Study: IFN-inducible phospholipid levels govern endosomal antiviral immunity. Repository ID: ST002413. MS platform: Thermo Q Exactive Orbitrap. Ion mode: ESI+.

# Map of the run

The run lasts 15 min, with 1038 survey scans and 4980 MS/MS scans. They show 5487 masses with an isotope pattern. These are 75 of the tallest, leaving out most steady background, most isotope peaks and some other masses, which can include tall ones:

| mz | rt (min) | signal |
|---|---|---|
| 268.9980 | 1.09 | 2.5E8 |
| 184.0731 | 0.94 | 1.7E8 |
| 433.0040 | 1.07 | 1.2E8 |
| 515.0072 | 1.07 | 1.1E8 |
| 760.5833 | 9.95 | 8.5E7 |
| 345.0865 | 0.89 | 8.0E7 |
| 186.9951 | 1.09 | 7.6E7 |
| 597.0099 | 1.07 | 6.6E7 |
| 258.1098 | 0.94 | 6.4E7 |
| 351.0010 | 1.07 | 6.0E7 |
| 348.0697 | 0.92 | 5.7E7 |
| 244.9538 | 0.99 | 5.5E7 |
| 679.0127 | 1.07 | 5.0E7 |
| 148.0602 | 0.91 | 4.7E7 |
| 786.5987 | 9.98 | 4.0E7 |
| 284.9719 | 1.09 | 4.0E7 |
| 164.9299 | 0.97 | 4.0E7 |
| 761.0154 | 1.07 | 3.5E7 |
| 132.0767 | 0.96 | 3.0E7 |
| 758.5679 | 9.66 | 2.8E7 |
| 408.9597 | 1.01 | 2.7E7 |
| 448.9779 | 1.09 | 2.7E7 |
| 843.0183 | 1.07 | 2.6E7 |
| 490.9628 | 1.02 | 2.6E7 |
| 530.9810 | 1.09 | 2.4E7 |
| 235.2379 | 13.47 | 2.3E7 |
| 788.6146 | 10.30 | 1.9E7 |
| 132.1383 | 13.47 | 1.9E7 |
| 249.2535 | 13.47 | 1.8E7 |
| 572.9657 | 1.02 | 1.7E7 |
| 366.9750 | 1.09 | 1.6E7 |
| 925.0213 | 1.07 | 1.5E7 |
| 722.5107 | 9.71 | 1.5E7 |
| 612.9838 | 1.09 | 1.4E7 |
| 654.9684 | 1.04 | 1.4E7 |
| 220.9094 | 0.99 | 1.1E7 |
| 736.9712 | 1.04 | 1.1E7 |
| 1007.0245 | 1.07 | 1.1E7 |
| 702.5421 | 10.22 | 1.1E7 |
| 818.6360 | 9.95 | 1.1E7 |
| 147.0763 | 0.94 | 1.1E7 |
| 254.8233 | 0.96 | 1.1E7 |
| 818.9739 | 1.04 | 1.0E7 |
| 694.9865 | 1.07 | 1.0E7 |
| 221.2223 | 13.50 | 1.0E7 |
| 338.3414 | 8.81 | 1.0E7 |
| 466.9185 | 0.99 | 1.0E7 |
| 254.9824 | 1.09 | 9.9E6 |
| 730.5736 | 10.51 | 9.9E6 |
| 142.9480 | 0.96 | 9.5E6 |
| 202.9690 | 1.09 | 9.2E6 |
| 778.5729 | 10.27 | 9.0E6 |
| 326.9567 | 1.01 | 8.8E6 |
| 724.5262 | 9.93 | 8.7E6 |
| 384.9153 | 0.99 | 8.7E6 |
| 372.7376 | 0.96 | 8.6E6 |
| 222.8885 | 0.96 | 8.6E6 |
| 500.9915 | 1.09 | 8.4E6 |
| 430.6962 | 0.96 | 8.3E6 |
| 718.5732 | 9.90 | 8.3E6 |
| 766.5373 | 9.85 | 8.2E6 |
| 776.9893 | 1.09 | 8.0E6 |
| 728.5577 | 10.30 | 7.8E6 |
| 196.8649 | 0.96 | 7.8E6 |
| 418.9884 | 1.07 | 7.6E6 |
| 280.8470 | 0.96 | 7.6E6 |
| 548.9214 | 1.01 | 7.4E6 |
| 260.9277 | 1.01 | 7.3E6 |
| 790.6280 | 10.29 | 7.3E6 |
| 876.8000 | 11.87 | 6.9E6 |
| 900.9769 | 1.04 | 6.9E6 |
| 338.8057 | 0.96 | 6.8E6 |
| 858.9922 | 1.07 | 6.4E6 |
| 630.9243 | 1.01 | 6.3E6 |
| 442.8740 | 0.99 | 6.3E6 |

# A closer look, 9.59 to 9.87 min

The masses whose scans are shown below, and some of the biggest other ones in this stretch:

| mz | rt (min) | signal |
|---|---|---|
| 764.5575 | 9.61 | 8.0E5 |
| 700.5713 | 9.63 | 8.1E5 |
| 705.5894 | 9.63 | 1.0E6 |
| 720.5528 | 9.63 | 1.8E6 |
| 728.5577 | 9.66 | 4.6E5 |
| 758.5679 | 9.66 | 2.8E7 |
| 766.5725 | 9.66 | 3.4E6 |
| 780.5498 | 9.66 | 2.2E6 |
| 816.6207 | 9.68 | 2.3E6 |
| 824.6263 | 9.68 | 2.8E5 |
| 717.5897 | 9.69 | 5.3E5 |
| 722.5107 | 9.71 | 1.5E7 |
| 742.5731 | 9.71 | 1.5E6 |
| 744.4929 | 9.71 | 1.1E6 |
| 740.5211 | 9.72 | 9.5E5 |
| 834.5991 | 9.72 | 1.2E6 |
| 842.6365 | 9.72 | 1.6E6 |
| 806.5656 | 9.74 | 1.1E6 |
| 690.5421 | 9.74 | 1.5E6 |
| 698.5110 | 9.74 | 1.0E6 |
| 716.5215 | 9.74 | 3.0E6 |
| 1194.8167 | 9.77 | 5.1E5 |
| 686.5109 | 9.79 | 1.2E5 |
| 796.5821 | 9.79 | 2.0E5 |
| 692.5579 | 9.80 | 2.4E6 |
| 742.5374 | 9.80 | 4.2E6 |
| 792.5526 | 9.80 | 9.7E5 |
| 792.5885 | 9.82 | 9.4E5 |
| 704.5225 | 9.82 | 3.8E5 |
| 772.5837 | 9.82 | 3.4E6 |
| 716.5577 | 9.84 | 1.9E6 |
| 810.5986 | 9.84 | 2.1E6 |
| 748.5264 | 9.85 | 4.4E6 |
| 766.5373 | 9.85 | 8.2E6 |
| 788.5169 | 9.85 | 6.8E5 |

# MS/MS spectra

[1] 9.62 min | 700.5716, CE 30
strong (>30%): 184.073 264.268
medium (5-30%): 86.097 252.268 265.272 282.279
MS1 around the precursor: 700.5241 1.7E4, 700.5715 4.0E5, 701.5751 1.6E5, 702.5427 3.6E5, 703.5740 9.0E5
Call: [M+H]+ of HexCer 18:1;O2/16:0, C40H77NO8 (rule-based lipid annotation).

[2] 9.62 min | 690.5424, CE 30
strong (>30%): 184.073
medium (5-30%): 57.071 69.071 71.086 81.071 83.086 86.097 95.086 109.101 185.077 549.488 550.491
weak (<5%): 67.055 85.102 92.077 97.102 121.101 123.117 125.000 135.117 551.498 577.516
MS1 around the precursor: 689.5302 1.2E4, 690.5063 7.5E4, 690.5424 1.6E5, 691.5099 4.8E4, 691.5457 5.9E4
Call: [M+H]+ of PC O-30:1, C38H76NO7P (rule-based lipid annotation).
Fragment ions:
57.071 C4H9+
69.071 C5H9+
71.086 C5H11+
81.071 C6H9+
83.086 C6H11+
85.102 C6H13+
86.097 C5H12N+
95.086 C7H11+
109.101 C8H13+
121.101 C9H13+
184.073 C5H15NO4P+
549.488 C35H65O4+

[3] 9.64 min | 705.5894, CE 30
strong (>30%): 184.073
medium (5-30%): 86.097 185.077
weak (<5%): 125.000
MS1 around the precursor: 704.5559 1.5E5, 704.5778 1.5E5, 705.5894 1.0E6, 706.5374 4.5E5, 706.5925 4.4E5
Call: Level 3: SM 34:0;O2 | C39H81N2O6P | [M+H]+.
Fragment ions:
86.097 C5H12N+
184.073 C5H15NO4P+

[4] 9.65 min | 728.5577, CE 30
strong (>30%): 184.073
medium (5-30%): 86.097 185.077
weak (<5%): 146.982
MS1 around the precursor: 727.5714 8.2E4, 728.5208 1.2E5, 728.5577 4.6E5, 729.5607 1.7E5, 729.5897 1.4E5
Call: C41H79NO7P+; most likely C41H78NO7P as [M+H]+. No structure assigned. Class: Glycerophospholipids.
Fragment ions:
86.097 C5H12N+
184.073 C5H15NO4P+

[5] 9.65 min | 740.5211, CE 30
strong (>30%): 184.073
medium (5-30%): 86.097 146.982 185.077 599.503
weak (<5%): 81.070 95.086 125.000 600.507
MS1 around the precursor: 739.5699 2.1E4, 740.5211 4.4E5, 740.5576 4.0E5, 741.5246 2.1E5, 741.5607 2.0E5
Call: Composition C41H75NO8P+; not identified further. Class: Glycerophospholipids.
Fragment ions:
86.097 C5H12N+
184.073 C5H15NO4P+

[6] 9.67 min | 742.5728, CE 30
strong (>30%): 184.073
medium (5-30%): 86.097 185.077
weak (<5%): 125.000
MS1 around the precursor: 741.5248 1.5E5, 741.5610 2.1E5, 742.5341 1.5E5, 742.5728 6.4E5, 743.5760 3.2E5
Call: Probably PC O-34:3, C42H80NO7P, as [M+H]+.
Fragment ions:
86.097 C5H12N+
184.073 C5H15NO4P+

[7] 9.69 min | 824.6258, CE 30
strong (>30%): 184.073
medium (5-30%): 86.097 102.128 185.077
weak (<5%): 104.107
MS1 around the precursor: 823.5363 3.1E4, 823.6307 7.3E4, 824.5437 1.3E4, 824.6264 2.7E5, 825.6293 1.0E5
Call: Fragments with one fitting formula: 102.128 C6H16N+, 86.097 C5H12N+. No confident formula. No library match.

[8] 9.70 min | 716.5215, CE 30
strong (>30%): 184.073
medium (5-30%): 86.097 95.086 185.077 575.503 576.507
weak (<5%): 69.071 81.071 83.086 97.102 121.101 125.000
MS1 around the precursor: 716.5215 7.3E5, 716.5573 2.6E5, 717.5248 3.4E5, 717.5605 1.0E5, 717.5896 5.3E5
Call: Composition C39H75NO8P+; not identified further. Class: Glycerophospholipids.
Fragment ions:
81.071 C6H9+
86.097 C5H12N+
95.086 C7H11+
184.073 C5H15NO4P+

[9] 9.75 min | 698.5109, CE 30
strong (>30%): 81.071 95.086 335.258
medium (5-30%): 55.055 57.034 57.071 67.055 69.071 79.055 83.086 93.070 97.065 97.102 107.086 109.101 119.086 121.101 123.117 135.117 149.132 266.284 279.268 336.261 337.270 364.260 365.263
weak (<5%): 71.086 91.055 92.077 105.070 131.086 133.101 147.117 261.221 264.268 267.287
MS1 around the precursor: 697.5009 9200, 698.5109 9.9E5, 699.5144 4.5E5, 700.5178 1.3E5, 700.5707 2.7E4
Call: Composition C39H73NO7P+; not identified further. Class: Glycerophospholipids.
Fragment ions:
55.055 C4H7+
57.034 C3H5O+
57.071 C4H9+
67.055 C5H7+
69.071 C5H9+
79.055 C6H7+
81.071 C6H9+
83.086 C6H11+
93.070 C7H9+
95.086 C7H11+
97.065 C6H9O+
97.102 C7H13+
105.070 C8H9+
107.086 C8H11+
109.101 C8H13+
119.086 C9H11+
121.101 C9H13+
123.117 C9H15+
133.101 C10H13+
135.117 C10H15+
147.117 C11H15+
149.132 C11H17+
266.284 C18H36N+

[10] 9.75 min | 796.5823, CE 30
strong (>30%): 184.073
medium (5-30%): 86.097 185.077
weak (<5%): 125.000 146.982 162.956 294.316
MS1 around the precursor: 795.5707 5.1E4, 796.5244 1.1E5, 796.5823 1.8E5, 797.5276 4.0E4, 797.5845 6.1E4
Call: C45H83NO8P+; most likely C45H82NO8P as [M+H]+. No structure assigned. Class: Glycerophospholipids.
Fragment ions:
86.097 C5H12N+
125.000 C2H6O4P+
184.073 C5H15NO4P+

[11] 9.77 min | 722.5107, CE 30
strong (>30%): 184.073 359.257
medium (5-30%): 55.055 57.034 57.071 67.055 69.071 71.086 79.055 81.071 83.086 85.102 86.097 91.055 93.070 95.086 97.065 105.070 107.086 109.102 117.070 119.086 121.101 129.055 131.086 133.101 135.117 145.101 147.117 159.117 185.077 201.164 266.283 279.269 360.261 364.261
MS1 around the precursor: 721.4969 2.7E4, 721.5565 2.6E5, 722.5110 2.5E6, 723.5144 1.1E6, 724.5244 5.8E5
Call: Composition C41H73NO7P+; not identified further. Class: Glycerophospholipids.
Fragment ions:
55.055 C4H7+
57.034 C3H5O+
57.071 C4H9+
67.055 C5H7+
69.071 C5H9+
71.086 C5H11+
79.055 C6H7+
81.071 C6H9+
83.086 C6H11+
85.102 C6H13+
86.097 C5H12N+
91.055 C7H7+
93.070 C7H9+
95.086 C7H11+
97.065 C6H9O+
105.070 C8H9+
107.086 C8H11+
109.102 C8H13+
117.070 C9H9+
119.086 C9H11+
121.101 C9H13+
129.055 C6H9O3+
131.086 C10H11+
133.101 C10H13+
135.117 C10H15+
145.101 C11H13+
147.117 C11H15+
159.117 C12H15+
184.073 C5H15NO4P+
201.164 C15H21+
279.269 C19H35O+

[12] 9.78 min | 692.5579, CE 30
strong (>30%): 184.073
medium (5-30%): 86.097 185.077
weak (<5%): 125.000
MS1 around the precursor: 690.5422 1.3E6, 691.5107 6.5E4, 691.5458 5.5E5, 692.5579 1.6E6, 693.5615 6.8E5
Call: [M+H]+ of PC O-30:0, C38H78NO7P (rule-based lipid annotation).
Fragment ions:
86.097 C5H12N+
184.073 C5H15NO4P+

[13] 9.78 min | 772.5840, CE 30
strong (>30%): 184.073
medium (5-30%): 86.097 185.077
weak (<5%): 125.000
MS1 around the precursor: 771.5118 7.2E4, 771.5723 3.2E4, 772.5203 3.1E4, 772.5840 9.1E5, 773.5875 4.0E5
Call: Composition C43H83NO8P+; not identified further. Class: Glycerophospholipids.
Fragment ions:
86.097 C5H12N+
184.073 C5H15NO4P+

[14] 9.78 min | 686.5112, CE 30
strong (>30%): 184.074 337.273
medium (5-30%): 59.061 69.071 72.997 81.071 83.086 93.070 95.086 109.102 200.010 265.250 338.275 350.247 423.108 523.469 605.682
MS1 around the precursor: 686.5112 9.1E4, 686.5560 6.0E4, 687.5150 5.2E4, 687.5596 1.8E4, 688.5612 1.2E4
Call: Lipid: PC O-30:3 (C38H72NO7P, [M+H]+).
Fragment ions:
69.071 C5H9+
81.071 C6H9+
83.086 C6H11+
93.070 C7H9+
95.086 C7H11+
109.102 C8H13+
184.074 C5H15NO4P+
350.247 C17H37NO4P+

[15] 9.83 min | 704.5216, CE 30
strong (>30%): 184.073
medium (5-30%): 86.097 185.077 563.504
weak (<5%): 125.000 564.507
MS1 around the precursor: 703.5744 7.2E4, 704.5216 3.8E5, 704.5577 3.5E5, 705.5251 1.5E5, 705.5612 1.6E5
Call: Composition C38H75NO8P+; not identified further. Class: Glycerophospholipids.
Fragment ions:
86.097 C5H12N+
184.073 C5H15NO4P+
563.504 C36H67O4+

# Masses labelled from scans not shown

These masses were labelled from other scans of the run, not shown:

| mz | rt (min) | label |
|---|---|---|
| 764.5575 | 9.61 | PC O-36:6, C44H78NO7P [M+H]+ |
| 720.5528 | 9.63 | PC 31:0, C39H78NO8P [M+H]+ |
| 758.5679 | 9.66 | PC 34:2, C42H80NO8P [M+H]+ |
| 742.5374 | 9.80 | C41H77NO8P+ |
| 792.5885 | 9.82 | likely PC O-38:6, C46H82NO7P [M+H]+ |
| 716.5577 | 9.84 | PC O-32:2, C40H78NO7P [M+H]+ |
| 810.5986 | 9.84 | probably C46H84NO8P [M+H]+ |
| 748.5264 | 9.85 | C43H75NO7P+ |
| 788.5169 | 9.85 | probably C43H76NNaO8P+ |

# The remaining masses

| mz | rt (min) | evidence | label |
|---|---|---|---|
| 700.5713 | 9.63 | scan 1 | HexCer 18:1;O2/16:0, C40H77NO8 [M+H]+ |
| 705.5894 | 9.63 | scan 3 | SM 34:0;O2, C39H81N2O6P [M+H]+ |
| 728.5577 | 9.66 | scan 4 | probably C41H78NO7P [M+H]+ |
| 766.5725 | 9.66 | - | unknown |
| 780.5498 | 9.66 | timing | probably [M+Na]+ of the molecule that gives 758.5679 (PC 34:2) |
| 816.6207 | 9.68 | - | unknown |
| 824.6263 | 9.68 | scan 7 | unknown |
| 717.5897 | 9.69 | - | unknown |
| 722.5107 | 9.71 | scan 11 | C41H73NO7P+ |
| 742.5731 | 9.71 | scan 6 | likely PC O-34:3, C42H80NO7P [M+H]+ |
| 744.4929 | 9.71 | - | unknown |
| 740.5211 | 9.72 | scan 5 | C41H75NO8P+ |
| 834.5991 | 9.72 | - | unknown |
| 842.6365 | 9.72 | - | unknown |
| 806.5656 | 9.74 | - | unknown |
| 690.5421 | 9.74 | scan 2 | PC O-30:1, C38H76NO7P [M+H]+ |
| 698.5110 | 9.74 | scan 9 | C39H73NO7P+ |
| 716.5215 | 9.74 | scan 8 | C39H75NO8P+ |
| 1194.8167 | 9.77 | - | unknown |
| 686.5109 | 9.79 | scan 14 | PC O-30:3, C38H72NO7P [M+H]+ |
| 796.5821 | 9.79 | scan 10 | probably C45H82NO8P [M+H]+ |
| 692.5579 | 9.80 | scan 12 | PC O-30:0, C38H78NO7P [M+H]+ |
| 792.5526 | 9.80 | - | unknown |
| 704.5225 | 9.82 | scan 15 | C38H75NO8P+ |
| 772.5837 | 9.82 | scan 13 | C43H83NO8P+ |
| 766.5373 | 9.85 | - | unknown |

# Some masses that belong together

- At 9.66 min, 2 masses probably come from one molecule, PC 34:2 (C42H80NO8P): 758.5679 [M+H]+ and 780.5498 [M+Na]+.